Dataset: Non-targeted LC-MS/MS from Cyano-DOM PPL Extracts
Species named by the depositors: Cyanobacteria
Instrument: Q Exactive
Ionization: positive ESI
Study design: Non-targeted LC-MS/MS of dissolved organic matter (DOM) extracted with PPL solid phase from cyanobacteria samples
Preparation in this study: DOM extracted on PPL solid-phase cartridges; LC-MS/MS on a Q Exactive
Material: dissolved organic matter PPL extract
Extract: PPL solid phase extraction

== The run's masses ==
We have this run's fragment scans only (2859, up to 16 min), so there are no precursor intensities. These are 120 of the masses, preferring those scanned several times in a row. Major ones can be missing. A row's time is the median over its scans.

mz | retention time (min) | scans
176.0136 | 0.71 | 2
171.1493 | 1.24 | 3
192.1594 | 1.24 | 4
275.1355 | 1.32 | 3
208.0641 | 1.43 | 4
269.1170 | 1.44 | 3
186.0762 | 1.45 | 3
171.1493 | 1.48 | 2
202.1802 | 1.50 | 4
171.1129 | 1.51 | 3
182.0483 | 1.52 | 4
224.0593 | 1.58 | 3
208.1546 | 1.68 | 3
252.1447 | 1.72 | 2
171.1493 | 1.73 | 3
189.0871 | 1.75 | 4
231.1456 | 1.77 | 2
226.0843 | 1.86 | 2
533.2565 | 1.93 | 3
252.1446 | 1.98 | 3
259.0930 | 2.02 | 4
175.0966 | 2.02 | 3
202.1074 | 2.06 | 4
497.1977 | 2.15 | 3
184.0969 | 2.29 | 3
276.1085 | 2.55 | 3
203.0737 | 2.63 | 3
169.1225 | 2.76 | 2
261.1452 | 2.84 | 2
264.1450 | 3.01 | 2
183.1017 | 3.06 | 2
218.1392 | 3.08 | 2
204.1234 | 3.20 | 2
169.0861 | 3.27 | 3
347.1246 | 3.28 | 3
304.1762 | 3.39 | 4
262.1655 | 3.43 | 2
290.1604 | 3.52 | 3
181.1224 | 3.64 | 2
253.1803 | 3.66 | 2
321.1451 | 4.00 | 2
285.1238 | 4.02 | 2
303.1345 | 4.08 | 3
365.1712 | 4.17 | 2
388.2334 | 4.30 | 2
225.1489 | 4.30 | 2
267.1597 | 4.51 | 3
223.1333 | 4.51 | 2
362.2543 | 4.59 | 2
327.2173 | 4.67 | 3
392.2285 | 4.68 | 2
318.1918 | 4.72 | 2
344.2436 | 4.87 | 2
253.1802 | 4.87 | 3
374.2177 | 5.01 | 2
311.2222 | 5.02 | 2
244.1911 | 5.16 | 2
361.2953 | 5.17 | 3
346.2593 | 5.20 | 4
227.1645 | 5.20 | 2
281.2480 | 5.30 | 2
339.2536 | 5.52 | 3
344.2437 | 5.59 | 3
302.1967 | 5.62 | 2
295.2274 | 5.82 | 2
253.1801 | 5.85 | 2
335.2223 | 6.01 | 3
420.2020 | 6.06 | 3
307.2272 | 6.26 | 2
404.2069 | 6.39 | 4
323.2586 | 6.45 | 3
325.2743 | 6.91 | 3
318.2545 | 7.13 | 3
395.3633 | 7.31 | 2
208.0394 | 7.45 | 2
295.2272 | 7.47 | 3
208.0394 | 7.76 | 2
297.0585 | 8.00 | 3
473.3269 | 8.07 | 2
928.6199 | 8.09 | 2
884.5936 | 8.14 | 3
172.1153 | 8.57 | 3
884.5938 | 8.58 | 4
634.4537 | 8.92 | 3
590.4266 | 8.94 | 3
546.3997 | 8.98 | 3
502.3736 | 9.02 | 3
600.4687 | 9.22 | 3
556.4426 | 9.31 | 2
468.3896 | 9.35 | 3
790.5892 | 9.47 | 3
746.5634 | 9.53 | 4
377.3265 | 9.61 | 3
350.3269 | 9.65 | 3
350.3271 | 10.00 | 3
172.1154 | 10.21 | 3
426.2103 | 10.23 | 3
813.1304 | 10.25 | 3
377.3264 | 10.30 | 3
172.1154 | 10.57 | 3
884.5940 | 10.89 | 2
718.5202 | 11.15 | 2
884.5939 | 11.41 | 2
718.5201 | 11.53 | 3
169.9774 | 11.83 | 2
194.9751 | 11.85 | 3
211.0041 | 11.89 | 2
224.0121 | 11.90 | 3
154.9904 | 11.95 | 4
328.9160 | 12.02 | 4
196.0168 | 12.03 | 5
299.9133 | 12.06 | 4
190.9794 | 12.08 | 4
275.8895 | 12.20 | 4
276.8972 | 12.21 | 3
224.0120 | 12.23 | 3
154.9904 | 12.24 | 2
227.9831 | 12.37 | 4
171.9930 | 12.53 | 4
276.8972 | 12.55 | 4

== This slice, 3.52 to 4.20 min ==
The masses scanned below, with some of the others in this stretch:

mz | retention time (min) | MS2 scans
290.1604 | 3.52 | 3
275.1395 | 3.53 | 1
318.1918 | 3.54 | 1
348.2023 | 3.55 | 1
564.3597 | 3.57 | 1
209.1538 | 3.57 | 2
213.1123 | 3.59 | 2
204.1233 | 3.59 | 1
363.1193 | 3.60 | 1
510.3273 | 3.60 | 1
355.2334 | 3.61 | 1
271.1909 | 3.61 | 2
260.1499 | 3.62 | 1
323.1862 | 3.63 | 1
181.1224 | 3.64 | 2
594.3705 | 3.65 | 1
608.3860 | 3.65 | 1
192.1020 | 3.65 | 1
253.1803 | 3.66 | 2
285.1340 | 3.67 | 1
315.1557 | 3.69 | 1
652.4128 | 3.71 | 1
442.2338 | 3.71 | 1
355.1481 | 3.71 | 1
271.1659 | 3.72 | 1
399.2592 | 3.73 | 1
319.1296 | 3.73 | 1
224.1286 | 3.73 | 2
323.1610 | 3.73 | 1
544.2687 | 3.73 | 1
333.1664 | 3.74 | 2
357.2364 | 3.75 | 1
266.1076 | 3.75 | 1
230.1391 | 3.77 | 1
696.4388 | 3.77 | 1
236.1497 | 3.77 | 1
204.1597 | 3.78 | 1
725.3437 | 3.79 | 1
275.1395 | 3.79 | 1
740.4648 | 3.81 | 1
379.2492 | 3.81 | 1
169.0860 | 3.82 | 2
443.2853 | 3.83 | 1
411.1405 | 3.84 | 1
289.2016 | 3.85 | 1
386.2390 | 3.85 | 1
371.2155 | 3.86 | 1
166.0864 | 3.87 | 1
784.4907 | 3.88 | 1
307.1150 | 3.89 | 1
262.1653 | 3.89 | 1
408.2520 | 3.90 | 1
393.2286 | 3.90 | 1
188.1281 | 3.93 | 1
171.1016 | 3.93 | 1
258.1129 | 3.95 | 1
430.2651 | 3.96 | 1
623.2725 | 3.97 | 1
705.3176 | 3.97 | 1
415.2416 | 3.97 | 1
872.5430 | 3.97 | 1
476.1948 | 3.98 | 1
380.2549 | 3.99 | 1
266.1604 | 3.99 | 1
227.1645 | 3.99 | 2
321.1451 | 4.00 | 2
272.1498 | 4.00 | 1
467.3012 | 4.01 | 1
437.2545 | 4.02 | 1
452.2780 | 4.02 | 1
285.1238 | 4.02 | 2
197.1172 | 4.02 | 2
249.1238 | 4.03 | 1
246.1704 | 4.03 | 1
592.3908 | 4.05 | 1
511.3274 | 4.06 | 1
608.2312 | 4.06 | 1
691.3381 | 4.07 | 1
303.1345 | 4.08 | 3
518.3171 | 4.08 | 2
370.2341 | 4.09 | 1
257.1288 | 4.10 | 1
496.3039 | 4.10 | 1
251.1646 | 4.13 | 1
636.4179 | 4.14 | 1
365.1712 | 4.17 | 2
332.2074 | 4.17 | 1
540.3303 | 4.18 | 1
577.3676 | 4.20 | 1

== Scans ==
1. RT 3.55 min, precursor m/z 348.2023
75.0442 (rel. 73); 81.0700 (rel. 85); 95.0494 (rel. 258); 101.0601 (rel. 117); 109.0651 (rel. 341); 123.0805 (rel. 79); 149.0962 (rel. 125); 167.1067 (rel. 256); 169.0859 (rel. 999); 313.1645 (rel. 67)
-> Ion C16H30NO7+, likely [M+NH4]+ of C16H26O7; structure open. Confidence 0.94.
Assigned peaks: 313.1645 C16H25O6+; 169.0859 C9H13O3+; 167.1067 C10H15O2+; 149.0962 C10H13O+; 123.0805 C8H11O+; 109.0651 C7H9O+; 101.0601 C5H9O2+; 95.0494 C6H7O+; 81.0700 C6H9+; 75.0442 C3H7O2+

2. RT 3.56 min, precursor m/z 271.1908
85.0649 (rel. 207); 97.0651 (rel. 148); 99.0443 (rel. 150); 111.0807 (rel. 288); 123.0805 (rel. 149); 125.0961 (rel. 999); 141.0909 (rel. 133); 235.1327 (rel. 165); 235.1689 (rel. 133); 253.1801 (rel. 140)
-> Ion formula C15H27O4+; adduct and structure open. Confidence 1.00.
Assigned peaks: 253.1801 C15H25O3+; 235.1689 C15H23O2+; 141.0909 C8H13O2+; 125.0961 C8H13O+; 123.0805 C8H11O+; 111.0807 C7H11O+; 99.0443 C5H7O2+; 97.0651 C6H9O+; 85.0649 C5H9O+

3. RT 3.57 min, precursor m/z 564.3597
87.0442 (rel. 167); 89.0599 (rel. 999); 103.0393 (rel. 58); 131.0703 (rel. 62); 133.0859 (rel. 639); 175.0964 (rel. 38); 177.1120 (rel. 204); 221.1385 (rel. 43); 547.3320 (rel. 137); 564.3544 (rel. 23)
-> C24H50O13, seen as [M+NH4]+. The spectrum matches dodecaethylene glycol, OCCOCCOCCOCCOCCOCCOCCOCCOCCOCCOCCOCCO (MSI level 2). Belongs to Organic oxygen compounds > Organooxygen compounds.
Assigned peaks: 564.3544 C24H54NO13+ (precursor); 547.3320 C24H51O13+; 221.1385 C10H21O5+; 177.1120 C8H17O4+; 175.0964 C8H15O4+; 133.0859 C6H13O3+; 131.0703 C6H11O3+; 89.0599 C4H9O2+; 87.0442 C4H7O2+

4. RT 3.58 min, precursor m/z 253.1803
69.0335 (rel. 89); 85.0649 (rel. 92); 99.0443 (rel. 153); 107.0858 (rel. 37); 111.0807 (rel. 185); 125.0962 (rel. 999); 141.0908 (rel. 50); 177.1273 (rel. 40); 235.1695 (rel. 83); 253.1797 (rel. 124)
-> Ion formula C15H25O3+; adduct and structure open. Confidence 1.00.
Assigned peaks: 253.1797 C15H25O3+ (precursor); 235.1695 C15H23O2+; 177.1273 C12H17O+; 141.0908 C8H13O2+; 125.0962 C8H13O+; 111.0807 C7H11O+; 99.0443 C5H7O2+; 85.0649 C5H9O+; 69.0335 C4H5O+

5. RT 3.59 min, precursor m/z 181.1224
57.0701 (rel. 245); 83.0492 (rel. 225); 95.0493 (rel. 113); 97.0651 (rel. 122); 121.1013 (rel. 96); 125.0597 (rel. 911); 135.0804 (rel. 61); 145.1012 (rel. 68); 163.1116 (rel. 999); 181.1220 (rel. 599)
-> Ion C11H17O2+, likely [M+H]+ of C11H16O2; structure open. Confidence 0.84.
Assigned peaks: 181.1220 C11H17O2+ (precursor); 163.1116 C11H15O+; 145.1012 C11H13+; 135.0804 C9H11O+; 125.0597 C7H9O2+; 121.1013 C9H13+; 97.0651 C6H9O+; 95.0493 C6H7O+; 83.0492 C5H7O+; 57.0701 C4H9+
Structure candidates for C11H16O2 [M+H]+, most likely first: Dihydroactinidiolide, CC1(C)CCCC2(C)OC(=O)C=C12 (0.36); 4-(4-methylpent-3-enyl)-2,3-dihydropyran-6-one, CC(C)=CCCC1=CC(=O)OCC1 (0.05); other (0.59)

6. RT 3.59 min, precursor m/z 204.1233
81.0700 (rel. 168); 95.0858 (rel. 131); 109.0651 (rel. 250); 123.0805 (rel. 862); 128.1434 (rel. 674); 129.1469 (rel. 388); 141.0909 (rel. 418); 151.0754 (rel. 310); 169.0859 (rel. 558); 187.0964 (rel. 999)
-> Ion formula C9H18NO4+; adduct and structure open. Confidence 1.00.
Assigned peaks: 187.0964 C9H15O4+; 169.0859 C9H13O3+; 151.0754 C9H11O2+; 141.0909 C8H13O2+; 123.0805 C8H11O+; 109.0651 C7H9O+; 95.0858 C7H11+; 81.0700 C6H9+

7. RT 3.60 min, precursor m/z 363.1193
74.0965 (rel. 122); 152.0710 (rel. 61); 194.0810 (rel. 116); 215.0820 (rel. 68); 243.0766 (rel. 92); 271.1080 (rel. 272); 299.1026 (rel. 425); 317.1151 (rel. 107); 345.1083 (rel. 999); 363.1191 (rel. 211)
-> Ion C17H19N2O7+, likely [M+H]+ of C17H18N2O7; structure open. Confidence 0.95.
Assigned peaks: 363.1191 C17H19N2O7+ (precursor); 345.1083 C17H17N2O6+; 317.1151 C16H17N2O5+; 299.1026 C16H15N2O4+; 271.1080 C15H15N2O3+; 243.0766 C13H11N2O3+; 215.0820 C12H11N2O2+; 194.0810 C10H12NO3+; 152.0710 C8H10NO2+; 74.0965 C4H12N+

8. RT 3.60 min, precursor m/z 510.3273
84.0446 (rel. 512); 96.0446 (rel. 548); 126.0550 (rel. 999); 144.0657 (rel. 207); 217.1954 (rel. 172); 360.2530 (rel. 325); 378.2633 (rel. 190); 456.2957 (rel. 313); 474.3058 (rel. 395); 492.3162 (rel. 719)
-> Ion C24H48NO10+, likely [M+H]+ of C24H47NO10; structure open. Confidence 0.79.
Assigned peaks: 492.3162 C24H46NO9+; 474.3058 C24H44NO8+; 456.2957 C24H42NO7+; 378.2633 C22H36NO4+; 360.2530 C22H34NO3+; 217.1954 C16H25+; 144.0657 C6H10NO3+; 126.0550 C6H8NO2+; 96.0446 C5H6NO+; 84.0446 C4H6NO+

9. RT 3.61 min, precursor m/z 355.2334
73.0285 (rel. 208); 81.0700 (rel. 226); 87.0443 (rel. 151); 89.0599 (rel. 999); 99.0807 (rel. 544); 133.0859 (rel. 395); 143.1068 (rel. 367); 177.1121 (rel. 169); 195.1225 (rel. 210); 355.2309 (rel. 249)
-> Ion C16H35O8+, likely [M+H]+ of C16H34O8; structure open. Confidence 0.96.
Assigned peaks: 355.2309 C16H35O8+ (precursor); 195.1225 C8H19O5+; 177.1121 C8H17O4+; 143.1068 C8H15O2+; 133.0859 C6H13O3+; 99.0807 C6H11O+; 89.0599 C4H9O2+; 87.0443 C4H7O2+; 81.0700 C6H9+; 73.0285 C3H5O2+
Structure candidates for C16H34O8 [M+H]+, most likely first: CCC(CO)(COCCOCCO)COCCOCCOCCO (in silico) (0.15); other (0.85)

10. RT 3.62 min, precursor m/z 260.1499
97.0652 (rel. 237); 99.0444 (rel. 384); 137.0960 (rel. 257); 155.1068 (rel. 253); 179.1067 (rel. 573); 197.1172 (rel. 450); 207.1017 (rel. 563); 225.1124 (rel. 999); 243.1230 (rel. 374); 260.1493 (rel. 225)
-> Ion formula C12H22NO5+; adduct and structure open. Confidence 1.00.
Assigned peaks: 260.1493 C12H22NO5+ (precursor); 243.1230 C12H19O5+; 225.1124 C12H17O4+; 207.1017 C12H15O3+; 197.1172 C11H17O3+; 179.1067 C11H15O2+; 155.1068 C9H15O2+; 137.0960 C9H13O+; 99.0444 C5H7O2+; 97.0652 C6H9O+

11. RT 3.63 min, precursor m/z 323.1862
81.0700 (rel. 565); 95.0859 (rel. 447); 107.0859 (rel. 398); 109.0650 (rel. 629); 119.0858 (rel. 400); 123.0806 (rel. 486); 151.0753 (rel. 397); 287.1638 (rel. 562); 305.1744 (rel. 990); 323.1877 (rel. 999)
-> Ion formula C18H27O5+; adduct and structure open. Confidence 0.99.
Assigned peaks: 323.1877 C18H27O5+ (precursor); 305.1744 C18H25O4+; 287.1638 C18H23O3+; 151.0753 C9H11O2+; 123.0806 C8H11O+; 119.0858 C9H11+; 109.0650 C7H9O+; 107.0859 C8H11+; 95.0859 C7H11+; 81.0700 C6H9+

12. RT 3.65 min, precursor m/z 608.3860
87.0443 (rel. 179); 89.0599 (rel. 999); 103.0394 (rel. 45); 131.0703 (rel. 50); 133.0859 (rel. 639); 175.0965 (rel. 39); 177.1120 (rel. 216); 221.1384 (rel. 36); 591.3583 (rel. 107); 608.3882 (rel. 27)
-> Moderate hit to HO-PEG13-OH, OCCOCCOCCOCCOCCOCCOCCOCCOCCOCCOCCOCCOCCO; C26H54O14 as [M+NH4]+. The formula is firmer than the structure.
Assigned peaks: 608.3882 C26H58NO14+ (precursor); 221.1384 C10H21O5+; 177.1120 C8H17O4+; 133.0859 C6H13O3+; 89.0599 C4H9O2+; 87.0443 C4H7O2+

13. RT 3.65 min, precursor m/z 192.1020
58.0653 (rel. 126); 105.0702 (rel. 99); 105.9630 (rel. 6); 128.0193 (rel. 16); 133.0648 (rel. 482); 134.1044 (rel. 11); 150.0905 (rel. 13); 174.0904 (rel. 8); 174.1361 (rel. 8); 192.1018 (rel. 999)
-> Best ion formula, uncertain: C11H14NO2+. Confidence 0.82.
Assigned peaks: 192.1018 C11H14NO2+ (precursor); 133.0648 C9H9O+; 105.0702 C8H9+; 58.0653 C3H8N+

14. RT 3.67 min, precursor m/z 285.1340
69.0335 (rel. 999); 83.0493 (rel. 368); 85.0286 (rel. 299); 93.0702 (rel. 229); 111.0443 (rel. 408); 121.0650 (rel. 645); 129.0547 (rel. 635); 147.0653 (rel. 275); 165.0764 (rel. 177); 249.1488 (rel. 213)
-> Ion C14H21O6+, likely [M+H]+ of C14H20O6; structure open. Confidence 0.90.
Assigned peaks: 165.0764 C6H13O5+; 147.0653 C6H11O4+; 129.0547 C6H9O3+; 121.0650 C8H9O+; 111.0443 C6H7O2+; 93.0702 C7H9+; 85.0286 C4H5O2+; 83.0493 C5H7O+; 69.0335 C4H5O+

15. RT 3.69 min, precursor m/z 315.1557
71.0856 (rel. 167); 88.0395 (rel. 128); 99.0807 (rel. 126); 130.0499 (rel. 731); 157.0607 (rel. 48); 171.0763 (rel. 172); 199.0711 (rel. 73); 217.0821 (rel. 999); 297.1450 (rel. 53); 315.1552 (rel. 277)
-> Ion formula C14H23N2O6+; adduct and structure open. Confidence 1.00. Class: Carboxylic acids and derivatives.
Assigned peaks: 315.1552 C14H23N2O6+ (precursor); 297.1450 C14H21N2O5+; 217.0821 C8H13N2O5+; 199.0711 C8H11N2O4+; 171.0763 C7H11N2O3+; 157.0607 C6H9N2O3+; 130.0499 C5H8NO3+; 99.0807 C6H11O+; 88.0395 C3H6NO2+; 71.0856 C5H11+

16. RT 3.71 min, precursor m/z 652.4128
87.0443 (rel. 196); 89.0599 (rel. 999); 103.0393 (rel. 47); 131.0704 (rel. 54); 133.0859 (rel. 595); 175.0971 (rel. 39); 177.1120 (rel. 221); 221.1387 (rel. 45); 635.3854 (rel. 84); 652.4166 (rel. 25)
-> [M+NH4]+ of C28H58O15. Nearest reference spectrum HO-PEG14-OH, OCCOCCOCCOCCOCCOCCOCCOCCOCCOCCOCCOCCOCCOCCO; the fit is partial, so an isomer is as likely.
Assigned peaks: 652.4166 C28H62NO15+ (precursor); 635.3854 C28H59O15+; 221.1387 C10H21O5+; 177.1120 C8H17O4+; 175.0971 C8H15O4+; 133.0859 C6H13O3+; 131.0704 C6H11O3+; 89.0599 C4H9O2+; 87.0443 C4H7O2+

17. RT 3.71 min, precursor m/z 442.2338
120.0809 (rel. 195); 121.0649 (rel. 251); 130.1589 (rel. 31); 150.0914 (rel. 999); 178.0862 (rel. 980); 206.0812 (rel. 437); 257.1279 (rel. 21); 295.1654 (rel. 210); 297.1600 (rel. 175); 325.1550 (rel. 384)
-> Ion C24H32N3O5+, likely [M+H]+ of C24H31N3O5; structure open. Confidence 0.99.
Assigned peaks: 325.1550 C19H21N2O3+; 297.1600 C18H21N2O2+; 295.1654 C15H23N2O4+; 206.0812 C11H12NO3+; 178.0862 C10H12NO2+; 150.0914 C9H12NO+; 121.0649 C8H9O+; 120.0809 C8H10N+

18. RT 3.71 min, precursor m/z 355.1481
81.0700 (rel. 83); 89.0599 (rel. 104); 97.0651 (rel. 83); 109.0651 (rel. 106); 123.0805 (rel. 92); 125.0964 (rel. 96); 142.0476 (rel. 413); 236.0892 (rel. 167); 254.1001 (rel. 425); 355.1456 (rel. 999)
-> Ion C14H24N2NaO7+, likely [M+Na]+ of C14H24N2O7; structure open. Confidence 0.92. Class: Carboxylic acids and derivatives. This ion alone may not settle the call.
Assigned peaks: 355.1456 C14H24N2NaO7+ (precursor); 254.1001 C10H17NNaO5+; 236.0892 C10H15NNaO4+; 142.0476 C4H9NNaO3+; 125.0964 C8H13O+; 123.0805 C8H11O+; 109.0651 C7H9O+; 97.0651 C6H9O+; 89.0599 C4H9O2+; 81.0700 C6H9+

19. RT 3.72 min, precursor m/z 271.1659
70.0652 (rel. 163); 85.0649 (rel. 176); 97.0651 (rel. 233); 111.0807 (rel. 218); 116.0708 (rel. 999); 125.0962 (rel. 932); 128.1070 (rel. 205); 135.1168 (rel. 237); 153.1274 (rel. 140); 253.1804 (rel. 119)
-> Ion formula C13H23N2O4+; adduct and structure open. Confidence 1.00.
Assigned peaks: 153.1274 C10H17O+; 135.1168 C10H15+; 128.1070 C7H14NO+; 125.0962 C8H13O+; 116.0708 C5H10NO2+; 111.0807 C7H11O+; 97.0651 C6H9O+; 85.0649 C5H9O+; 70.0652 C4H8N+

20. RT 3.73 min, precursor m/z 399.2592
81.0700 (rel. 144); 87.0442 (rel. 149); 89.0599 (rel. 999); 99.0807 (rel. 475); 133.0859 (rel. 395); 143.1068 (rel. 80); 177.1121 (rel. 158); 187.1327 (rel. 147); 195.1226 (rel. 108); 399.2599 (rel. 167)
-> Ion C18H39O9+, likely [M+H]+ of C18H38O9; structure open. Confidence 0.98. Class: Organooxygen compounds.
Assigned peaks: 399.2599 C18H39O9+ (precursor); 195.1226 C8H19O5+; 187.1327 C10H19O3+; 177.1121 C8H17O4+; 143.1068 C8H15O2+; 133.0859 C6H13O3+; 99.0807 C6H11O+; 89.0599 C4H9O2+; 87.0442 C4H7O2+; 81.0700 C6H9+
Structure candidates for C18H38O9 [M+H]+, most likely first: CCC(CO)(COCCOCCOCCO)COCCOCCOCCO (in silico) (0.08); CCC(COCCOCCO)(COCCOCCO)COCCOCCO (0.05); other (0.87)

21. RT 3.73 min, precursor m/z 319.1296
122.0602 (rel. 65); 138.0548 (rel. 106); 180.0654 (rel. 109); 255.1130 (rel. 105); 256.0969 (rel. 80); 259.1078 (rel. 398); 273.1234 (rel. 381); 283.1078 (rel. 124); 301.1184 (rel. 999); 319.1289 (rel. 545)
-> Ion C16H19N2O5+, likely [M+H]+ of C16H18N2O5; structure open. Confidence 0.91.
Assigned peaks: 319.1289 C16H19N2O5+ (precursor); 301.1184 C16H17N2O4+; 283.1078 C16H15N2O3+; 273.1234 C15H17N2O3+; 259.1078 C14H15N2O3+; 256.0969 C15H14NO3+; 255.1130 C15H15N2O2+; 180.0654 C9H10NO3+; 138.0548 C7H8NO2+; 122.0602 C7H8NO+

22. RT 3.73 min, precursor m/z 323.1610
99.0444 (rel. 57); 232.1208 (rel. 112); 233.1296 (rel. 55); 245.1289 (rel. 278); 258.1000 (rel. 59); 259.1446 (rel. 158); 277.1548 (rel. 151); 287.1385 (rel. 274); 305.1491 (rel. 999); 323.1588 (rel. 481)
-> Best ion formula, uncertain: C16H23N2O5+. A better scan would help confirm this. Confidence 0.85.
Assigned peaks: 323.1588 C16H23N2O5+ (precursor); 305.1491 C16H21N2O4+; 287.1385 C16H19N2O3+; 277.1548 C15H21N2O3+; 259.1446 C15H19N2O2+; 245.1289 C14H17N2O2+; 233.1296 C13H17N2O2+; 232.1208 C13H16N2O2+•; 99.0444 C5H7O2+

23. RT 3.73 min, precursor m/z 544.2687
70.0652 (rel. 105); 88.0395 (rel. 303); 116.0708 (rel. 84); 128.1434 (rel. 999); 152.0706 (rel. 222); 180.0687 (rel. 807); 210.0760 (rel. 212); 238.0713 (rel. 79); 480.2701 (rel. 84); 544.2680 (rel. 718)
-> Low-mass fragments fit 128.1434 C8H18N+, 116.0708 C5H10NO2+, 88.0395 C3H6NO2+, 70.0652 C4H8N+. Tentative formulas, best first: C25H42N3O8S+, score 0.22.

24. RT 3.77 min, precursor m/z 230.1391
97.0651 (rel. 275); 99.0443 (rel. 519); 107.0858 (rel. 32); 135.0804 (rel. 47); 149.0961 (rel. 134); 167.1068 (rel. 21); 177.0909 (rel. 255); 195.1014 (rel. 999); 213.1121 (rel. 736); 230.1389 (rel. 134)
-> Ion formula C11H20NO4+; adduct and structure open. Confidence 1.00.
Assigned peaks: 230.1389 C11H20NO4+ (precursor); 213.1121 C11H17O4+; 195.1014 C11H15O3+; 177.0909 C11H13O2+; 149.0961 C10H13O+; 135.0804 C9H11O+; 99.0443 C5H7O2+; 97.0651 C6H9O+

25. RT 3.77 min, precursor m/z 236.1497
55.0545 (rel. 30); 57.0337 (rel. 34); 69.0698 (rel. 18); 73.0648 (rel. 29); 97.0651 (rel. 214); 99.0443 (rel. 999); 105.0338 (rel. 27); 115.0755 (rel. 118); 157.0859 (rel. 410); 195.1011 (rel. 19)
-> Ion formula C10H22NO5+; adduct and structure open. Confidence 0.99.
Assigned peaks: 157.0859 C8H13O3+; 115.0755 C6H11O2+; 99.0443 C5H7O2+; 97.0651 C6H9O+

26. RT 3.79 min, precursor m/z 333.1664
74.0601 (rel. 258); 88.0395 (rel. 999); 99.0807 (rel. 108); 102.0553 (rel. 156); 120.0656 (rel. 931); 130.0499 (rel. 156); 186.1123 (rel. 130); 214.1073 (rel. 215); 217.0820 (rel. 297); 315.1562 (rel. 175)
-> Appears at about the same time as scan 18, and together they fit one molecule, C14H24N2O7, as [M+Na]+ there and [M+H]+ here. So this ion is probably C14H25N2O7+.
Assigned peaks: 315.1562 C14H23N2O6+; 217.0820 C8H13N2O5+; 214.1073 C10H16NO4+; 186.1123 C9H16NO3+; 130.0499 C5H8NO3+; 120.0656 C4H10NO3+; 102.0553 C4H8NO2+; 99.0807 C6H11O+; 88.0395 C3H6NO2+; 74.0601 C3H8NO+
Structure candidates for C14H24N2O7 [M+H]+, most likely first: CCCCCC(=O)NC(CC(=O)O)C(=O)NC(C(=O)O)C(C)O (in silico) (0.19); other (0.81)

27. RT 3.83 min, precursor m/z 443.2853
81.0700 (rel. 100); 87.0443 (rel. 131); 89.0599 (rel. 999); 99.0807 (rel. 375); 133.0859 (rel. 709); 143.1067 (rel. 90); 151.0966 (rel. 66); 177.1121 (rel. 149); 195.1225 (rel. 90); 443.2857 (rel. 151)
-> Ion C20H43O10+, likely [M+H]+ of C20H42O10; structure open. Confidence 0.97. Class: Organooxygen compounds.
Assigned peaks: 443.2857 C20H43O10+ (precursor); 195.1225 C8H19O5+; 177.1121 C8H17O4+; 151.0966 C6H15O4+; 143.1067 C8H15O2+; 133.0859 C6H13O3+; 99.0807 C6H11O+; 89.0599 C4H9O2+; 87.0443 C4H7O2+; 81.0700 C6H9+
Structure candidates for C20H42O10 [M+H]+, most likely first: CCC(CO)(COCCOCCOCCO)COCCOCCOCCOCCO (in silico) (0.08); CCC(COCCOCCO)(COCCOCCO)COCCOCCOCCO (0.07); CCC(O)COCCOCCOCCOCCOCCOCCOCCOCCO (0.04); OCCOCCOCCOCCOCCCCC(O)COCCOCCOCCO (in silico) (0.03); other (0.78)

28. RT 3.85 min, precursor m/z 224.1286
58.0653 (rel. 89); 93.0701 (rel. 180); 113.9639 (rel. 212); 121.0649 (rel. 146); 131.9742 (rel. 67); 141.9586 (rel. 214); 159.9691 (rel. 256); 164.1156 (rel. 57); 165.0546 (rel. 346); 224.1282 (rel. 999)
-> Ion formula C12H18NO3+; adduct and structure open.

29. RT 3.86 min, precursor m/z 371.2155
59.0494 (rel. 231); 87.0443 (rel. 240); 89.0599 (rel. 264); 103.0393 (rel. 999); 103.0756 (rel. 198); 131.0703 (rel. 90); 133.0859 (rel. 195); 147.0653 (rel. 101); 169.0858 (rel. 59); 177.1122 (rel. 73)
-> Low-mass fragments fit 103.0756 C5H11O2+, 103.0393 C4H7O3+, 89.0599 C4H9O2+, 87.0443 C4H7O2+, 59.0494 C3H7O+.

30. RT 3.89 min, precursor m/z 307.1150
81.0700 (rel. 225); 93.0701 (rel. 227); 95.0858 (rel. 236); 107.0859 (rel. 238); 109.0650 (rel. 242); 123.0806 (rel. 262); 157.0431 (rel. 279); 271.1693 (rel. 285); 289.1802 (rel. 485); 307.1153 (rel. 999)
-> Best ion formula, uncertain: C14H20NaO6+. This ion alone may not settle the call. Confidence 0.73.
Assigned peaks: 307.1153 C14H20NaO6+ (precursor); 123.0806 C8H11O+; 109.0650 C7H9O+; 107.0859 C8H11+; 95.0858 C7H11+; 93.0701 C7H9+; 81.0700 C6H9+

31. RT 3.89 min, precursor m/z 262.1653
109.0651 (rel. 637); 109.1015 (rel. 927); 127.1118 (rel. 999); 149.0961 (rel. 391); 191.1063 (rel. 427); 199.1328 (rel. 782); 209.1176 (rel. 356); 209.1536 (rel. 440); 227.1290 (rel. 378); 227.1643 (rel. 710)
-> Ion C12H24NO5+, likely [M+NH4]+ of C12H20O5; structure open. Confidence 0.88.
Assigned peaks: 227.1290 C12H19O4+; 209.1176 C12H17O3+; 199.1328 C11H19O3+; 191.1063 C12H15O2+; 149.0961 C10H13O+; 127.1118 C8H15O+; 109.1015 C8H13+; 109.0651 C7H9O+

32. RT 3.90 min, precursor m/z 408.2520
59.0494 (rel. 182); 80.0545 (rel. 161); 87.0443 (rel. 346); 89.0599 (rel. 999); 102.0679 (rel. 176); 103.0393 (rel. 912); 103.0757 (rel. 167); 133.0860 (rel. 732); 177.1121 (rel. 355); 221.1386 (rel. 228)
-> Low-mass fragments fit 103.0757 C5H11O2+, 103.0393 C4H7O3+, 89.0599 C4H9O2+, 87.0443 C4H7O2+, 59.0494 C3H7O+. Tentative formulas, best first: C19H39NO6P+, score 0.33.

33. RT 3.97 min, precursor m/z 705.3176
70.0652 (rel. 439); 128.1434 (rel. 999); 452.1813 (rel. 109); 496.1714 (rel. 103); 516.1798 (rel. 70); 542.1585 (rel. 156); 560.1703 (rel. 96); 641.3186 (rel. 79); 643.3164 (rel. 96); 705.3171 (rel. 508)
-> Low-mass fragments fit 128.1434 C8H18N+, 70.0652 C4H8N+.

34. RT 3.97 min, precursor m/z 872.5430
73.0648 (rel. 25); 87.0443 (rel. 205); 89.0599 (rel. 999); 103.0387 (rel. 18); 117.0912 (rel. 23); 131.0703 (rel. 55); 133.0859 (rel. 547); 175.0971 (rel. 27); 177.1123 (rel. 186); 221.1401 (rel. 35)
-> [M+NH4]+ of C38H78O20, probably OCCOCCOCCOCCOCCOCCOCCOCCOCCOCCOCCOCCOCCOCCOCCOCCOCCOCCOCCO. Confidence 0.73. Class: Organooxygen compounds.
Assigned peaks: 177.1123 C8H17O4+; 133.0859 C6H13O3+; 131.0703 C6H11O3+; 89.0599 C4H9O2+; 87.0443 C4H7O2+
Structure candidates for C38H78O20 [M+NH4]+, most likely first: OCCOCCOCCOCCOCCOCCOCCOCCOCCOCCOCCOCCOCCOCCOCCOCCOCCOCCOCCO (0.73); other (0.27)

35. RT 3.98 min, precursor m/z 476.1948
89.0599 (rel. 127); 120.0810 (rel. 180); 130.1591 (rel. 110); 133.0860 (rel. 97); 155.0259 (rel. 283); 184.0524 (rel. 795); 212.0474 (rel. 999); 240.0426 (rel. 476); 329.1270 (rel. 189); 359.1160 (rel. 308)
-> Low-mass fragments fit 130.1591 C8H20N+, 120.0810 C8H10N+, 89.0599 C4H9O2+.

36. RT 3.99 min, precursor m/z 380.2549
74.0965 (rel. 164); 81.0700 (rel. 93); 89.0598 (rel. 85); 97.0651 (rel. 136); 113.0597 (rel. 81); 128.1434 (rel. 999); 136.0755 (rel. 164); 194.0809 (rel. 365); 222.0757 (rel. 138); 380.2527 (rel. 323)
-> Ion C20H34N3O4+, likely [M+H]+ of C20H33N3O4; structure open. Confidence 0.77.
Assigned peaks: 380.2527 C20H34N3O4+ (precursor); 222.0757 C11H12NO4+; 194.0809 C10H12NO3+; 136.0755 C8H10NO+; 128.1434 C8H18N+; 113.0597 C6H9O2+; 97.0651 C6H9O+; 81.0700 C6H9+; 74.0965 C4H12N+
Structure candidates for C20H33N3O4 [M+H]+, most likely first: C=C(COC1CCCCO1)c1cc(NC(=O)C(C)(C)N(C)C(C)CC)on1 (0.25); other (0.75)

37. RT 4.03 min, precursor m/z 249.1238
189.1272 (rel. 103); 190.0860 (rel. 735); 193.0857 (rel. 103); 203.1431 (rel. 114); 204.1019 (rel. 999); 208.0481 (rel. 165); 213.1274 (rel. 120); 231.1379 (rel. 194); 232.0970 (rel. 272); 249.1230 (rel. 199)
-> Best ion formula, uncertain: C13H17N2O3+. The call may need more than this one scan. Confidence 0.55.
Assigned peaks: 249.1230 C13H17N2O3+ (precursor); 232.0970 C13H14NO3+; 204.1019 C12H14NO2+; 193.0857 C11H13O3+; 190.0860 C11H12NO2+

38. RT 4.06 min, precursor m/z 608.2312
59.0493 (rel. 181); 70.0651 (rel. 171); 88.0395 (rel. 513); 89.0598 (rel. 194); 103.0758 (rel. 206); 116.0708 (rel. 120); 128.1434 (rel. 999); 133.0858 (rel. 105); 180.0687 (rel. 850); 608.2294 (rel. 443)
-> Low-mass fragments fit 128.1434 C8H18N+, 116.0708 C5H10NO2+, 103.0758 C5H11O2+, 89.0598 C4H9O2+, 88.0395 C3H6NO2+, 70.0651 C4H8N+, 59.0493 C3H7O+.

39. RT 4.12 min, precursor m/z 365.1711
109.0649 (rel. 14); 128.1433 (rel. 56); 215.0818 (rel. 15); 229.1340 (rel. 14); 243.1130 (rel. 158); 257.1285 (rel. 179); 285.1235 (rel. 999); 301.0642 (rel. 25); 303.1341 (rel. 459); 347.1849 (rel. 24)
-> Ion C18H25N2O6+, likely [M+H]+ of C18H24N2O6; structure open. Confidence 0.72.
Assigned peaks: 303.1341 C16H19N2O4+; 285.1235 C16H17N2O3+; 257.1285 C15H17N2O2+; 243.1130 C14H15N2O2+; 128.1433 C8H18N+

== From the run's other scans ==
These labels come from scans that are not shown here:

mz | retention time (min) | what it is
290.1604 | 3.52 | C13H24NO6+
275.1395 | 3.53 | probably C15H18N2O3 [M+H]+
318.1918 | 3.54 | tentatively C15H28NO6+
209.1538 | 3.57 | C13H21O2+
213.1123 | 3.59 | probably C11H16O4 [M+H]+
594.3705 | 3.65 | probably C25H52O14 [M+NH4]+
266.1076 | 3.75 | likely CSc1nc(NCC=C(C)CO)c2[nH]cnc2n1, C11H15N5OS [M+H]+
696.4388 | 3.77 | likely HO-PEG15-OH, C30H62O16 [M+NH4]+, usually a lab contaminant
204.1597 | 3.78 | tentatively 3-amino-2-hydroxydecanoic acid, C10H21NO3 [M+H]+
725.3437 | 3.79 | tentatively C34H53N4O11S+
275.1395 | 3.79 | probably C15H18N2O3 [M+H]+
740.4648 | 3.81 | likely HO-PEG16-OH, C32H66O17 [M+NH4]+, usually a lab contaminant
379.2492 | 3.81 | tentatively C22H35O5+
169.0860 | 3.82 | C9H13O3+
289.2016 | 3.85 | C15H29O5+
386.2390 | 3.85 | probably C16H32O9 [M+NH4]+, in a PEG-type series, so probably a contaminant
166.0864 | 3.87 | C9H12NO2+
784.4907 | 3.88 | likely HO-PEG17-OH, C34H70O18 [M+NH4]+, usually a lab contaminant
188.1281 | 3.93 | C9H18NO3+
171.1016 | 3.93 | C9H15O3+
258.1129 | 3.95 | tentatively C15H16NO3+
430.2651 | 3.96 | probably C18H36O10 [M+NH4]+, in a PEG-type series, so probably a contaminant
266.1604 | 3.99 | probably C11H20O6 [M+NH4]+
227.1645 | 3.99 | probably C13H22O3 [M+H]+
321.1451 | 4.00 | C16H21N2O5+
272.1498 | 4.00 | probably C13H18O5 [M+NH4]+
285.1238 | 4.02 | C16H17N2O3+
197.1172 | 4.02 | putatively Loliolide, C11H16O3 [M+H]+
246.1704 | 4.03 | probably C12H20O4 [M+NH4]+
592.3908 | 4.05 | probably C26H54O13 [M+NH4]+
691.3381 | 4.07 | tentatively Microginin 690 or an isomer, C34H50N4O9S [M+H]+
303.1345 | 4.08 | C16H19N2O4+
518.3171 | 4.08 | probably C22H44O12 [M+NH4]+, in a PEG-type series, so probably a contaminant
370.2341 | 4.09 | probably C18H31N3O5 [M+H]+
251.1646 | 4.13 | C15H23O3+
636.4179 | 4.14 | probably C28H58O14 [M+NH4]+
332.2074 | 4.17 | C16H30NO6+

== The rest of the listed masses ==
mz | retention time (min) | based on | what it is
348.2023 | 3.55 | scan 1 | probably C16H26O7 [M+NH4]+
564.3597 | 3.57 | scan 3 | putatively dodecaethylene glycol, C24H50O13 [M+NH4]+, usually a lab contaminant
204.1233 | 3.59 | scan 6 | C9H18NO4+
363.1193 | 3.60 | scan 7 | probably C17H18N2O7 [M+H]+
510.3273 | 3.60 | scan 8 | probably C24H47NO10 [M+H]+
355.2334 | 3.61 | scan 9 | probably C16H34O8 [M+H]+
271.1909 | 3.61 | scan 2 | C15H27O4+
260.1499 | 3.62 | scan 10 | C12H22NO5+
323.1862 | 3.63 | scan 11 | C18H27O5+
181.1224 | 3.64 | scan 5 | probably C11H16O2 [M+H]+
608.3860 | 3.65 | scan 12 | tentatively HO-PEG13-OH or an isomer, C26H54O14 [M+NH4]+, usually a lab contaminant
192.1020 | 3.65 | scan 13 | tentatively C11H14NO2+
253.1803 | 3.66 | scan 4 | C15H25O3+
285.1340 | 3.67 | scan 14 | probably C14H20O6 [M+H]+
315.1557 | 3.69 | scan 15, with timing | probably [M+H-H2O]+ of the molecule that gives 333.1664 (C14H24N2O7)
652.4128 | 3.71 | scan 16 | tentatively HO-PEG14-OH or an isomer, C28H58O15 [M+NH4]+, usually a lab contaminant
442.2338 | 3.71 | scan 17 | probably C24H31N3O5 [M+H]+
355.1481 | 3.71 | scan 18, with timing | probably [M+Na]+ of the molecule that gives 333.1664 (C14H24N2O7)
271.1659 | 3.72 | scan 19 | C13H23N2O4+
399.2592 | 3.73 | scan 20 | probably C18H38O9 [M+H]+
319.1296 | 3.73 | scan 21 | probably C16H18N2O5 [M+H]+
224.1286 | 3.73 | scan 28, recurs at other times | probably C12H18NO3+ (perhaps background, or a peak's tail)
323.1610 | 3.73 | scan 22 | tentatively C16H23N2O5+
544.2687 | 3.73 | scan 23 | not assigned
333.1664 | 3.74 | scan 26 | probably C14H24N2O7 [M+H]+
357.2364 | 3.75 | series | likely an ethoxylated polymer, one of a series 44.026 Da apart in neutral mass
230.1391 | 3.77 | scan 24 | C11H20NO4+
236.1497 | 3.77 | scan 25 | C10H22NO5+
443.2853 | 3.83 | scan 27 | probably C20H42O10 [M+H]+
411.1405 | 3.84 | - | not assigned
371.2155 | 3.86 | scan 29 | not assigned
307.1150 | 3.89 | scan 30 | tentatively C14H20NaO6+
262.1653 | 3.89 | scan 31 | probably C12H20O5 [M+NH4]+
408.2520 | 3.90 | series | likely an ethoxylated polymer, one of a series 44.026 Da apart in neutral mass
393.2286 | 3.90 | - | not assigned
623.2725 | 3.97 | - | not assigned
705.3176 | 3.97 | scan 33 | not assigned
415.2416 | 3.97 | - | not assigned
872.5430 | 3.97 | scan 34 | likely OCCOCCOCCOCCOCCOCCOCCOCCOCCOCCOCCOCCOCCOCCOCCOCCOCCOCCOCCO, C38H78O20 [M+NH4]+, usually a lab contaminant
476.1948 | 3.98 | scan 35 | not assigned
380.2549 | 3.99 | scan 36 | probably C20H33N3O4 [M+H]+
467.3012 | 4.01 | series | likely an ethoxylated polymer, one of a series 44.026 Da apart in neutral mass
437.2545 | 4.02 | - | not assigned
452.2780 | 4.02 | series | likely an ethoxylated polymer, one of a series 44.026 Da apart in neutral mass
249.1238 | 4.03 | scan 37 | tentatively C13H17N2O3+
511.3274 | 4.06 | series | likely an ethoxylated polymer, one of a series 44.026 Da apart in neutral mass
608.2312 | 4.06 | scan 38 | not assigned
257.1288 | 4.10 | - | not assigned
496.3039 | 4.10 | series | likely an ethoxylated polymer, one of a series 44.026 Da apart in neutral mass
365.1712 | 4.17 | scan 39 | probably C18H24N2O6 [M+H]+
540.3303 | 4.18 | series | likely an ethoxylated polymer, one of a series 44.026 Da apart in neutral mass
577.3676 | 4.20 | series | likely an ethoxylated polymer, one of a series 44.026 Da apart in neutral mass

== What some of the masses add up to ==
- At 3.74 min, 3 masses probably come from one molecule, C14H24N2O7: 333.1664 [M+H]+, 355.1481 [M+Na]+ and 315.1557 [M+H-H2O]+.